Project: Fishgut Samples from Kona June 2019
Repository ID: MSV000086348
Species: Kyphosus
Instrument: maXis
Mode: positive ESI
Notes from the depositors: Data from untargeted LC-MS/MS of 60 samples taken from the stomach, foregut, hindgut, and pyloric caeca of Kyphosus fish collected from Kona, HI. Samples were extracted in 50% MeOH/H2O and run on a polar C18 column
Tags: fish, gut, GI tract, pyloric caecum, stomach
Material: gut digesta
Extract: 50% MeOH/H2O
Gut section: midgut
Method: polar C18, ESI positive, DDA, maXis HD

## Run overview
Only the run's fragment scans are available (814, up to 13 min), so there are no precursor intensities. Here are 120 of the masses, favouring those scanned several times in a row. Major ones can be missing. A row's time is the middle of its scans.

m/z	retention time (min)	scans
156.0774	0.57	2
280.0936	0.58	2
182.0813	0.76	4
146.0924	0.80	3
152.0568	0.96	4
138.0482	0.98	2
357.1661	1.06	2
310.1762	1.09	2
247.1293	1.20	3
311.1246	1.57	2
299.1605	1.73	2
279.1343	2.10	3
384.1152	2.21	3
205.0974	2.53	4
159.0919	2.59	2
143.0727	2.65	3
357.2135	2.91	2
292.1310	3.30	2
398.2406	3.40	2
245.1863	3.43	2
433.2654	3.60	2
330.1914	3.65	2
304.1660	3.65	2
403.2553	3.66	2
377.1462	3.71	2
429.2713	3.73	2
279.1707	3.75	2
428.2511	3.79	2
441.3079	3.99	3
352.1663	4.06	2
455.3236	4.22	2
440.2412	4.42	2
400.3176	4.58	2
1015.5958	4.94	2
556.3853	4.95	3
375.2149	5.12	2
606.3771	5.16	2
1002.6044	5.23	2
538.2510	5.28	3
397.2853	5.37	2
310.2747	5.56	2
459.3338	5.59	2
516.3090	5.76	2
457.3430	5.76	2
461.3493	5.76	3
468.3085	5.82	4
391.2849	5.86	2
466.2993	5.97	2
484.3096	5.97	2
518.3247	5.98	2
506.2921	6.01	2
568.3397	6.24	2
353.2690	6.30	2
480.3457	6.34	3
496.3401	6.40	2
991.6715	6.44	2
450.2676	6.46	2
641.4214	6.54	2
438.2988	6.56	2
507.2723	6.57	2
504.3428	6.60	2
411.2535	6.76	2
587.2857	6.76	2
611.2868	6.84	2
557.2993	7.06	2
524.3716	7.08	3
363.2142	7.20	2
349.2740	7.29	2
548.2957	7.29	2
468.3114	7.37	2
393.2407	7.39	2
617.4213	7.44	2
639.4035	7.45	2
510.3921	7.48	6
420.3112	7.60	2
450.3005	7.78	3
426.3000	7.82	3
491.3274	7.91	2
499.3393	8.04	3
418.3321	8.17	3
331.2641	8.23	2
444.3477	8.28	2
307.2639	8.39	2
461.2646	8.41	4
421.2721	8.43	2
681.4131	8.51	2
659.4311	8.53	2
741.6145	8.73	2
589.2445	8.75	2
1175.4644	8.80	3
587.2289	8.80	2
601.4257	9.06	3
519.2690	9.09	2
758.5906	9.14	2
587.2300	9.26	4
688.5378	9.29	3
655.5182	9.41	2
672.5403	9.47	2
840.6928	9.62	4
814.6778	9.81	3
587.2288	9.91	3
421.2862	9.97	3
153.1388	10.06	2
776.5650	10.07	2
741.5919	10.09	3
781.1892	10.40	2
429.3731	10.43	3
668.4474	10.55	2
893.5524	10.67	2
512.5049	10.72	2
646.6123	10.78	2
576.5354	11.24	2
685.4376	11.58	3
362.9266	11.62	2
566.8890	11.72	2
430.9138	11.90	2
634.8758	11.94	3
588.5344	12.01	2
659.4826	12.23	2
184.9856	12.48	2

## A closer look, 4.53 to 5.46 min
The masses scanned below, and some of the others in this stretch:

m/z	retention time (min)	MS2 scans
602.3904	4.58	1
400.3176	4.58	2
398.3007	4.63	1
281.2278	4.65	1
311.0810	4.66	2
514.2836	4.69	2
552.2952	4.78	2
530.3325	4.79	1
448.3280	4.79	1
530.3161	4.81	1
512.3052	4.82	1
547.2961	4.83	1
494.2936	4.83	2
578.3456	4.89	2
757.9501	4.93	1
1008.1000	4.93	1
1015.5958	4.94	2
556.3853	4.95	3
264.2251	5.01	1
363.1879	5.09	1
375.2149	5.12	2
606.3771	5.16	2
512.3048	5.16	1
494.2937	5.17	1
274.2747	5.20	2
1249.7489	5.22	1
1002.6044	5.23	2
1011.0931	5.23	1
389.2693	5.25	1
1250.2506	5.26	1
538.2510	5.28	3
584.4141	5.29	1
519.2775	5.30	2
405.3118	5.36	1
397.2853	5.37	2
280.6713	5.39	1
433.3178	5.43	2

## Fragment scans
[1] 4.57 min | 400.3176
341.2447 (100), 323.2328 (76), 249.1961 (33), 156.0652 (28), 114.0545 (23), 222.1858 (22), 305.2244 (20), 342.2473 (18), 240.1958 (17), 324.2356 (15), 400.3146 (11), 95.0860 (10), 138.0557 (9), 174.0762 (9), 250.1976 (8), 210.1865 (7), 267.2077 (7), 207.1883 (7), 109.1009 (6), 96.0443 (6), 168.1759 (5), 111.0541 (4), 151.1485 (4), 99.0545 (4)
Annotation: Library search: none. Ranked ion formulas (unconfirmed): C21H42N3O4+ 0.40. Precursor loses C3H9N to 341.2447. Small ions: 174.0762 C7H12NO4+, 156.0652 C7H10NO3+, 114.0545 C5H8NO2+, 109.1009 C8H13+, 96.0443 C5H6NO+, 95.0860 C7H11+.

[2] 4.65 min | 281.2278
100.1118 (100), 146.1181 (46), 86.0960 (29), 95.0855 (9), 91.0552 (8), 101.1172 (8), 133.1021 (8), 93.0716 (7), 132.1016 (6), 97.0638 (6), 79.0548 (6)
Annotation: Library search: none. No formula scored well. Small ions: 95.0855 C7H11+, 79.0548 C6H7+.

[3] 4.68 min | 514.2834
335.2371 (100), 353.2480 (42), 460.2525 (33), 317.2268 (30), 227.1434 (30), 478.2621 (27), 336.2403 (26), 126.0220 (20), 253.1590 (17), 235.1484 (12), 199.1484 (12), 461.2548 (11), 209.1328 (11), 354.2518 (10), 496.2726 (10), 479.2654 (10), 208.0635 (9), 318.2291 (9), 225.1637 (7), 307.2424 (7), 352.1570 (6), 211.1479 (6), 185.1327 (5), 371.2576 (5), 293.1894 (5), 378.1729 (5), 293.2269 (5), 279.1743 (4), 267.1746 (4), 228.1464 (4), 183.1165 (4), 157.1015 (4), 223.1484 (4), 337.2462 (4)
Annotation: [M+H]+ of C26H43NO7S, probably 7-oxo-taurodeoxycholate, CC(CCC(=O)NCCS(=O)(=O)O)C1CCC2C3C(=O)CC4CC(O)CCC4(C)C3CC(O)C12C. (p = 0.70). Class: Steroids and steroid derivatives.
Ranked candidates for C26H43NO7S [M+H]+: 7-oxo-taurodeoxycholate, CC(CCC(=O)NCCS(=O)(=O)O)C1CCC2C3C(=O)CC4CC(O)CCC4(C)C3CC(O)C12C: 0.70; other: 0.30
Peak formulas, by exact mass: 496.2726 C26H42NO6S+ (loss of H2O); 478.2621 C26H40NO5S+ (loss of 2 H2O); 460.2525 C26H38NO4S+ (loss of 3 H2O); 371.2576 C24H35O3+; 353.2480 C24H33O2+; 352.1570 C18H26NO4S+; 335.2371 C24H31O+; 317.2268 C24H29+; 307.2424 C23H31+; 279.1743 C20H23O+; 267.1746 C19H23O+; 253.1590 C18H21O+; 235.1484 C18H19+; 227.1434 C16H19O+; 225.1637 C17H21+; 223.1484 C17H19+; 211.1479 C16H19+; 209.1328 C16H17+; 208.0635 C7H14NO4S+ (*C(C)CCC(=O)NCCS(=O)(=O)O); 199.1484 C15H19+; 185.1327 C14H17+; 183.1165 C14H15+; 157.1015 C12H13+; 126.0220 C2H8NO3S+

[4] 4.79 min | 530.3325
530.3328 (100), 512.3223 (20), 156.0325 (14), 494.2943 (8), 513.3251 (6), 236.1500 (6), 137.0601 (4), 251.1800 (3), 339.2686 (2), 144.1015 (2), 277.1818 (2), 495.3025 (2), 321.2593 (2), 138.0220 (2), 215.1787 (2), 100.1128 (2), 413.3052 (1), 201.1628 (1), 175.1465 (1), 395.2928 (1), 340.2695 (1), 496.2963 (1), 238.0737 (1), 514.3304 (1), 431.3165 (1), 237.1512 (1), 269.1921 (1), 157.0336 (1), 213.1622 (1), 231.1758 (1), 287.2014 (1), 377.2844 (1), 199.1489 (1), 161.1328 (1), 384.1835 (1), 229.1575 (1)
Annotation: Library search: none. No formula scored well. Precursor loses H2O to 512.3223. Small ions: 144.1015 C7H14NO2+, 137.0601 C8H9O2+.

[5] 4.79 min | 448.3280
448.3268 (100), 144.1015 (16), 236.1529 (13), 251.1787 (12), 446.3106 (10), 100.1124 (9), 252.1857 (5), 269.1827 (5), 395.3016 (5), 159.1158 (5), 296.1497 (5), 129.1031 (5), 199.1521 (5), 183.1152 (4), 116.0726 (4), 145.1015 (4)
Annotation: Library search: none. No formula scored well. Small ions: 145.1015 C11H13+, 100.1124 C6H14N+.

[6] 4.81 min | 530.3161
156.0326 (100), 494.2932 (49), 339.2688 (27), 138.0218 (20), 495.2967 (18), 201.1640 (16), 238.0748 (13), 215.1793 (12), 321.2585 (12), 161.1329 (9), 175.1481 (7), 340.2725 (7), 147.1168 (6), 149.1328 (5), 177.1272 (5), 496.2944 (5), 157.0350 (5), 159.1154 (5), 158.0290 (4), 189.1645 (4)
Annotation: Level 3: related to the [M+H]+ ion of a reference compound, CC(CCC(=O)NC(CCS(=O)(=O)O)C(=O)O)C1CCC2C3C(O)CC4CC(O)CCC4(C)C3CCC12C, with -CO (-27.9949 Da). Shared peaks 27, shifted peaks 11. Likely C27H47NO7S, observed as [M+H]+.
Peak formulas, by exact mass: 494.2932 C27H44NO5S+ (loss of 2 H2O); 339.2688 C24H35O+; 321.2585 C24H33+; 238.0748 C8H16NO5S+; 215.1793 C16H23+; 201.1640 C15H21+; 189.1645 C14H21+; 177.1272 C12H17O+; 175.1481 C13H19+; 161.1329 C12H17+; 158.0290 C2H8NO7+; 156.0326 C3H10NO4S+; 149.1328 C11H17+; 147.1168 C11H15+; 138.0218 C3H8NO3S+

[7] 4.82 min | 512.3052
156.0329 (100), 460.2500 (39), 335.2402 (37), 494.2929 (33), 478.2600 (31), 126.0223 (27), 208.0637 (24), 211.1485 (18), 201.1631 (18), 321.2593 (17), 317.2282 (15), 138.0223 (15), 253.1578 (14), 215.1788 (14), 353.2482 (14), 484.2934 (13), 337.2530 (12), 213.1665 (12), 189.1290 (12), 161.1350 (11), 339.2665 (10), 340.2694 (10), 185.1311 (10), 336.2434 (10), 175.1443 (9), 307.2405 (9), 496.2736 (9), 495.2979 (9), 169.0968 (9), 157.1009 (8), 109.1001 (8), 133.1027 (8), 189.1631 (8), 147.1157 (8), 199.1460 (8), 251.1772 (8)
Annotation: Best ion formula, uncertain: C27H46NO6S+. (p = 0.90). Class: Steroids and steroid derivatives.
Ranked candidates: CC(CCC(=O)NC(CO)CS(=O)(=O)O)C1CCC2C3CCC4CC(O)CCC4(C)C3CC(O)C12C as [M+H-H2O]+: 0.20; CC(CCC(=O)NC(CO)CS(=O)(=O)O)C1CCC2C3C(O)CC4CC(O)CCC4(C)C3CCC12C as [M+H-H2O]+ (in silico): 0.10; CC(CCC(=O)NC(CO)CS(=O)(=O)O)C1CCC2C3CCC4CC(=O)CCC4(C)C3CCC12C as [M+H]+: 0.10; CC(CCC(=O)N1CC(S(=O)(=O)O)C1)C1CCC2C3CCC4CC(O)CCC4(C)C3CC(O)C12C as [M+H]+: 0.04; other: 0.56
Peak formulas, by exact mass: 496.2736 C26H42NO6S+ (loss of CH4); 494.2929 C27H44NO5S+ (loss of H2O); 460.2500 C26H38NO4S+; 353.2482 C24H33O2+; 337.2530 C24H33O+; 335.2402 C21H35OS+; 253.1578 C18H21O+; 215.1788 C16H23+; 213.1665 C13H25S+; 211.1485 C16H19+; 208.0637 C7H14NO4S+; 201.1631 C15H21+; 189.1631 C14H21+; 161.1350 C9H21S+; 157.1009 C12H13+; 156.0329 C3H10NO4S+; 138.0223 C3H8NO3S+; 126.0223 C2H8NO3S+

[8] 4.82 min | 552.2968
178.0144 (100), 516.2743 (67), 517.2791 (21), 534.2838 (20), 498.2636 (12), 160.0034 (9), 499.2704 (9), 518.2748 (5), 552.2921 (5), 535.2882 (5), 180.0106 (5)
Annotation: Likely formula C27H47NO7S ([M+Na]+, ion C27H47NNaO7S+). (p = 0.98). Class: Steroids and steroid derivatives.
Ranked candidates for C27H47NO7S [M+Na]+: CC(CCC(=O)NC(CO)CS(=O)(=O)O)C1CCC2C3CCC4CC(O)CCC4(C)C3CC(O)C12C: 0.25; CC(CCC(=O)NC(CO)CS(=O)(=O)O)C1CCC2C3C(O)CC4CC(O)CCC4(C)C3CCC12C (in silico): 0.11; other: 0.64
Peak formulas, by exact mass: 552.2921 C27H47NNaO7S+ (precursor); 499.2704 C24H44NaO7S+ (loss of C3H3N)

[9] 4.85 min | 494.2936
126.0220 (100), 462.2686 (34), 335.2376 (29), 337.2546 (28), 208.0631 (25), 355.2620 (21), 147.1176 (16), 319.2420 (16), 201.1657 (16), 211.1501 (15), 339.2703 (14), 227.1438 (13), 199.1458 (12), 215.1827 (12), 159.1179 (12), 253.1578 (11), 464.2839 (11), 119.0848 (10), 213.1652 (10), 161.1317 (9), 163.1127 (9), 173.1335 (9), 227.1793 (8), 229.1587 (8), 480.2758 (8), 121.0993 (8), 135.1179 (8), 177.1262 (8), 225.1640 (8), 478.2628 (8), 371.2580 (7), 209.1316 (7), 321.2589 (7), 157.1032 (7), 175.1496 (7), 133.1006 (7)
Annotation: The ion is C27H44NO5S+. (p = 0.95). Class: Steroids and steroid derivatives.
Ranked candidates for C27H47NO7S [M+H-2H2O]+: COC1CC2CC(O)CCC2(C)C2CC(O)C3(C)C(C(C)CCC(=O)NCCS(=O)(=O)O)CCC3C12: 0.17; COC1CC2C(C(O)CC3CC(O)CCC32C)C2CCC(C(C)CCC(=O)NCCS(=O)(=O)O)C12C: 0.03; other: 0.80
Peak formulas, by exact mass: 478.2628 C26H40NO5S+ (loss of CH4); 464.2839 C26H42NO4S+ (loss of CH2O); 462.2686 C26H40NO4S+ (loss of CH4O); 371.2580 C24H35O3+; 355.2620 C24H35O2+; 335.2376 C24H31O+; 321.2589 C24H33+; 319.2420 C24H31+; 253.1578 C18H21O+; 229.1587 C16H21O+; 227.1793 C17H23+; 227.1438 C16H19O+; 225.1640 C17H21+; 215.1827 C13H27S+; 209.1316 C16H17+; 208.0631 C7H14NO4S+; 163.1127 C11H15O+; 161.1317 C12H17+; 147.1176 C11H15+; 133.1006 C10H13+; 126.0220 C2H8NO3S+; 119.0848 C9H11+

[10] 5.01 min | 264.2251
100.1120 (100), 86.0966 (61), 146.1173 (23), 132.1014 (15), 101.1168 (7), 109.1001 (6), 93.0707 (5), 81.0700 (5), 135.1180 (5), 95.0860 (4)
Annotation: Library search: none. No formula scored well.

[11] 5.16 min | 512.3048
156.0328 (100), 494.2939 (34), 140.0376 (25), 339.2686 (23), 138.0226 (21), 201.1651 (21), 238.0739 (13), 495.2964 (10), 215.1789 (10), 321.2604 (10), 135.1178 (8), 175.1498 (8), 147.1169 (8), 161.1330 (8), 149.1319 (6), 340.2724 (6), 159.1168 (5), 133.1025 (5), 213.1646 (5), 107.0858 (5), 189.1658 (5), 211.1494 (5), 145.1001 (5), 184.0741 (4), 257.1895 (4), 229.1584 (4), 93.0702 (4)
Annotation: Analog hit: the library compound | CC(CCC(=O)NC(CCS(=O)(=O)O)C(=O)O)C1CCC2C3C(O)CC4CC(O)CCC4(C)C3CCC12C | [M+H-H2O]+ | delta -27.9949 | -CO. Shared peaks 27, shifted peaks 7. That gives C27H46NO6S+. Treat the relationship as a lead only.
Peak formulas, by exact mass: 494.2939 C27H44NO5S+ (loss of H2O); 339.2686 C24H35O+; 321.2604 C21H37S+; 257.1895 C18H25O+; 238.0739 C8H16NO5S+; 229.1584 C16H21O+; 215.1789 C16H23+; 213.1646 C16H21+; 161.1330 C12H17+; 159.1168 C12H15+; 156.0328 C3H10NO4S+; 149.1319 C11H17+; 147.1169 C11H15+; 138.0226 C3H8NO3S+; 107.0858 C8H11+

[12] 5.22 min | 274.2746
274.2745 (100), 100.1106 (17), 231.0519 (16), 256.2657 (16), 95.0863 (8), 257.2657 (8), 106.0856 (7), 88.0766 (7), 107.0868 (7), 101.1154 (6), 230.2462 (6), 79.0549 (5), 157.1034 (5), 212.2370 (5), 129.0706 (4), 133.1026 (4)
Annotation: Best ion formula, uncertain: C16H36NO2+.

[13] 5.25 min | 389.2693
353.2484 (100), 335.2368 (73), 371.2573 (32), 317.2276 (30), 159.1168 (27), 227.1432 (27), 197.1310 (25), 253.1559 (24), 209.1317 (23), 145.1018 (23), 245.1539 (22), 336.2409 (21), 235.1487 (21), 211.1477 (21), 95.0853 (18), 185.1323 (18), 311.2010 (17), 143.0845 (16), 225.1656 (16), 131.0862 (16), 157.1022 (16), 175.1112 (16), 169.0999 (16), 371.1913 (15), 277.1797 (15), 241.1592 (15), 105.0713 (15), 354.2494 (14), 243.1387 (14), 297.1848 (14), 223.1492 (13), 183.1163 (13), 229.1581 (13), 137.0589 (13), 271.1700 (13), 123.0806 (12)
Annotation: The ion is C24H37O4+. (p = 1.00).
Peak formulas, by exact mass: 371.2573 C24H35O3+ (loss of H2O); 353.2484 C24H33O2+ (loss of 2 H2O); 335.2368 C24H31O+ (loss of 3 H2O); 317.2276 C24H29+; 311.2010 C21H27O2+; 277.1797 C17H25O3+; 271.1700 C18H23O2+; 245.1539 C16H21O2+; 243.1387 C16H19O2+; 241.1592 C17H21O+; 229.1581 C16H21O+; 227.1432 C16H19O+; 211.1477 C16H19+; 209.1317 C16H17+; 185.1323 C14H17+; 183.1163 C14H15+; 175.1112 C12H15O+; 159.1168 C12H15+; 145.1018 C11H13+; 137.0589 C8H9O2+; 131.0862 C10H11+; 123.0806 C8H11O+; 95.0853 C7H11+

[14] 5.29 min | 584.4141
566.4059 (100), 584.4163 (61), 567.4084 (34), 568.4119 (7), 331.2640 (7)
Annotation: Likely formula C32H57NO8 ([M+H]+, ion C32H58NO8+). (p = 0.74).
Peak formulas, by exact mass: 584.4163 C32H58NO8+ (precursor); 566.4059 C32H56NO7+ (loss of H2O); 331.2640 C22H35O2+

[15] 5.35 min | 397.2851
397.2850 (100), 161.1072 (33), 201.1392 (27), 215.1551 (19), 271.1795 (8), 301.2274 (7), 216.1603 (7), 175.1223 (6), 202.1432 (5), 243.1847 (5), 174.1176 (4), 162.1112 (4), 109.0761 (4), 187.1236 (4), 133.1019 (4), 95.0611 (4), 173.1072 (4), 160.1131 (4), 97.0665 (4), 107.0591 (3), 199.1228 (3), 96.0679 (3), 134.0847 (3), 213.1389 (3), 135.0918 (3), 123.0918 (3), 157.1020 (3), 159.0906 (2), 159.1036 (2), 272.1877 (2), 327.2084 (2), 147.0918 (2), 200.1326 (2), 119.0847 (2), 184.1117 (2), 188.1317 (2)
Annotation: Best ion formula, uncertain: C25H37N2O2+. (p = 0.54).
Peak formulas, by exact mass: 397.2850 C25H37N2O2+ (precursor); 301.2274 C19H29N2O+ (loss of C6H8O); 271.1795 C17H23N2O+; 243.1847 C16H23N2+; 215.1551 C14H19N2+; 213.1389 C14H17N2+; 201.1392 C13H17N2+; 199.1228 C13H15N2+; 187.1236 C12H15N2+; 184.1117 C13H14N+; 175.1223 C11H15N2+; 173.1072 C11H13N2+; 161.1072 C10H13N2+; 157.1020 C12H13+; 147.0918 C9H11N2+; 135.0918 C8H11N2+; 133.1019 C10H13+; 123.0918 C7H11N2+; 119.0847 C9H11+; 109.0761 C6H9N2+; 95.0611 C5H7N2+

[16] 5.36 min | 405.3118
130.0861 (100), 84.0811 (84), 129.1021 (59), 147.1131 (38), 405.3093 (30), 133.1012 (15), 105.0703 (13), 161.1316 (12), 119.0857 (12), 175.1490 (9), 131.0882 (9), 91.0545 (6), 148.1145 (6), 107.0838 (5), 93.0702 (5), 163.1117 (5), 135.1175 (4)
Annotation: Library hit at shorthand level: FA 18:4 amide of lysine | C24H40N2O3 | [M+H]+.
Peak formulas, by exact mass: 405.3093 C24H41N2O3+ (precursor); 175.1490 C13H19+; 161.1316 C12H17+; 147.1131 C6H15N2O2+; 135.1175 C10H15+; 133.1012 C10H13+; 130.0861 C6H12NO2+; 129.1021 C6H13N2O+; 119.0857 C9H11+; 105.0703 C8H9+; 93.0702 C7H9+; 91.0545 C7H7+; 84.0811 C5H10N+

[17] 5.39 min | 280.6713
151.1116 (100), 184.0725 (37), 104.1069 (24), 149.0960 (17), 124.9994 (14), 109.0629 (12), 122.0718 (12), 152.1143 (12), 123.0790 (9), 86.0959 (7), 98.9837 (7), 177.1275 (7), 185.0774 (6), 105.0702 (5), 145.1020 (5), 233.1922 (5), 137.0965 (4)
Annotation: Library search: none. No formula scored well.

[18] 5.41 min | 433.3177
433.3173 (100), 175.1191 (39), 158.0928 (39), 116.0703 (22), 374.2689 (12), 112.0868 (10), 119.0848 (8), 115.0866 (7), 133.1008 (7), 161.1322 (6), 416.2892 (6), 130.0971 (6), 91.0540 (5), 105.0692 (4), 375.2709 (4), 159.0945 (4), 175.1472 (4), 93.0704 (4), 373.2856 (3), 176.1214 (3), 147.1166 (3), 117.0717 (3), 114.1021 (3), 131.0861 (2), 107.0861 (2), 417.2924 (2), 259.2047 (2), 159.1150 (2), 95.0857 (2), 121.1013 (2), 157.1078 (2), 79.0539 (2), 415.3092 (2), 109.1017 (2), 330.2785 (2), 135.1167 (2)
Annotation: Likely formula C24H40N4O3 ([M+H]+, ion C24H41N4O3+). (p = 0.97). Class: Carboxylic acids and derivatives.
Peak formulas, by exact mass: 433.3173 C24H41N4O3+ (precursor); 416.2892 C24H38N3O3+ (loss of NH3); 374.2689 C23H36NO3+ (loss of CH5N3); 373.2856 C23H37N2O2+ (loss of CH4N2O); 330.2785 C22H36NO+; 259.2047 C18H27O+; 175.1472 C13H19+; 175.1191 C6H15N4O2+; 161.1322 C12H17+; 158.0928 C6H12N3O2+; 157.1078 C6H13N4O+; 147.1166 C11H15+; 135.1167 C10H15+; 133.1008 C10H13+; 131.0861 C10H11+; 130.0971 C5H12N3O+; 121.1013 C9H13+; 119.0848 C9H11+; 116.0703 C5H10NO2+; 115.0866 C5H11N2O+; 114.1021 C5H12N3+; 112.0868 C5H10N3+; 109.1017 C8H13+; 107.0861 C8H11+; 105.0692 C8H9+; 95.0857 C7H11+; 93.0704 C7H9+; 91.0540 C7H7+; 79.0539 C6H7+

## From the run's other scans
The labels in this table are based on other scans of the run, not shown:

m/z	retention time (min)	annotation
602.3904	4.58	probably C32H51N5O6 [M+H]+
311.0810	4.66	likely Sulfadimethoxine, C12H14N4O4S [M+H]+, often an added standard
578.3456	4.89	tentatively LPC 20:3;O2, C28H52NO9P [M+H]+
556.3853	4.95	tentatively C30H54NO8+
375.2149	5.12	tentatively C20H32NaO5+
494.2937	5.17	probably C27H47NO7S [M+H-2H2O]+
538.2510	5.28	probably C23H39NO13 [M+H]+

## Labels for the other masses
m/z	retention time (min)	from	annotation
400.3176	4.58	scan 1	unassigned
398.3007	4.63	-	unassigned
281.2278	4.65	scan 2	unassigned
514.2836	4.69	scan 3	likely 7-oxo-taurodeoxycholate, C26H43NO7S [M+H]+
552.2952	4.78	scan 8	probably C27H47NO7S [M+Na]+
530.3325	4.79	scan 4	unassigned
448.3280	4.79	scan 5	unassigned
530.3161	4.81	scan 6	probably C27H47NO7S [M+H]+
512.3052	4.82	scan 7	tentatively C27H46NO6S+
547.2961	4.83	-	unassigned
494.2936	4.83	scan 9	C27H44NO5S+
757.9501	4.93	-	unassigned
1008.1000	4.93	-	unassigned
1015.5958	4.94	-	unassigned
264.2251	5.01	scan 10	unassigned
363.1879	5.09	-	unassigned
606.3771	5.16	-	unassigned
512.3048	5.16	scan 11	C27H46NO6S+
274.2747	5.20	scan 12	tentatively C16H36NO2+
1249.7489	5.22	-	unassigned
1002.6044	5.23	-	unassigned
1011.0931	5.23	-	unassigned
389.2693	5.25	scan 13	C24H37O4+
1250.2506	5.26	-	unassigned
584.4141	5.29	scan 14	probably C32H57NO8 [M+H]+
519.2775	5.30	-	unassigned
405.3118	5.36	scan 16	putatively FA 18:4 amide of lysine, C24H40N2O3 [M+H]+
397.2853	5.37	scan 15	tentatively C25H37N2O2+
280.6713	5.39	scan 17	unassigned
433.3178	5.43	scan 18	probably C24H40N4O3 [M+H]+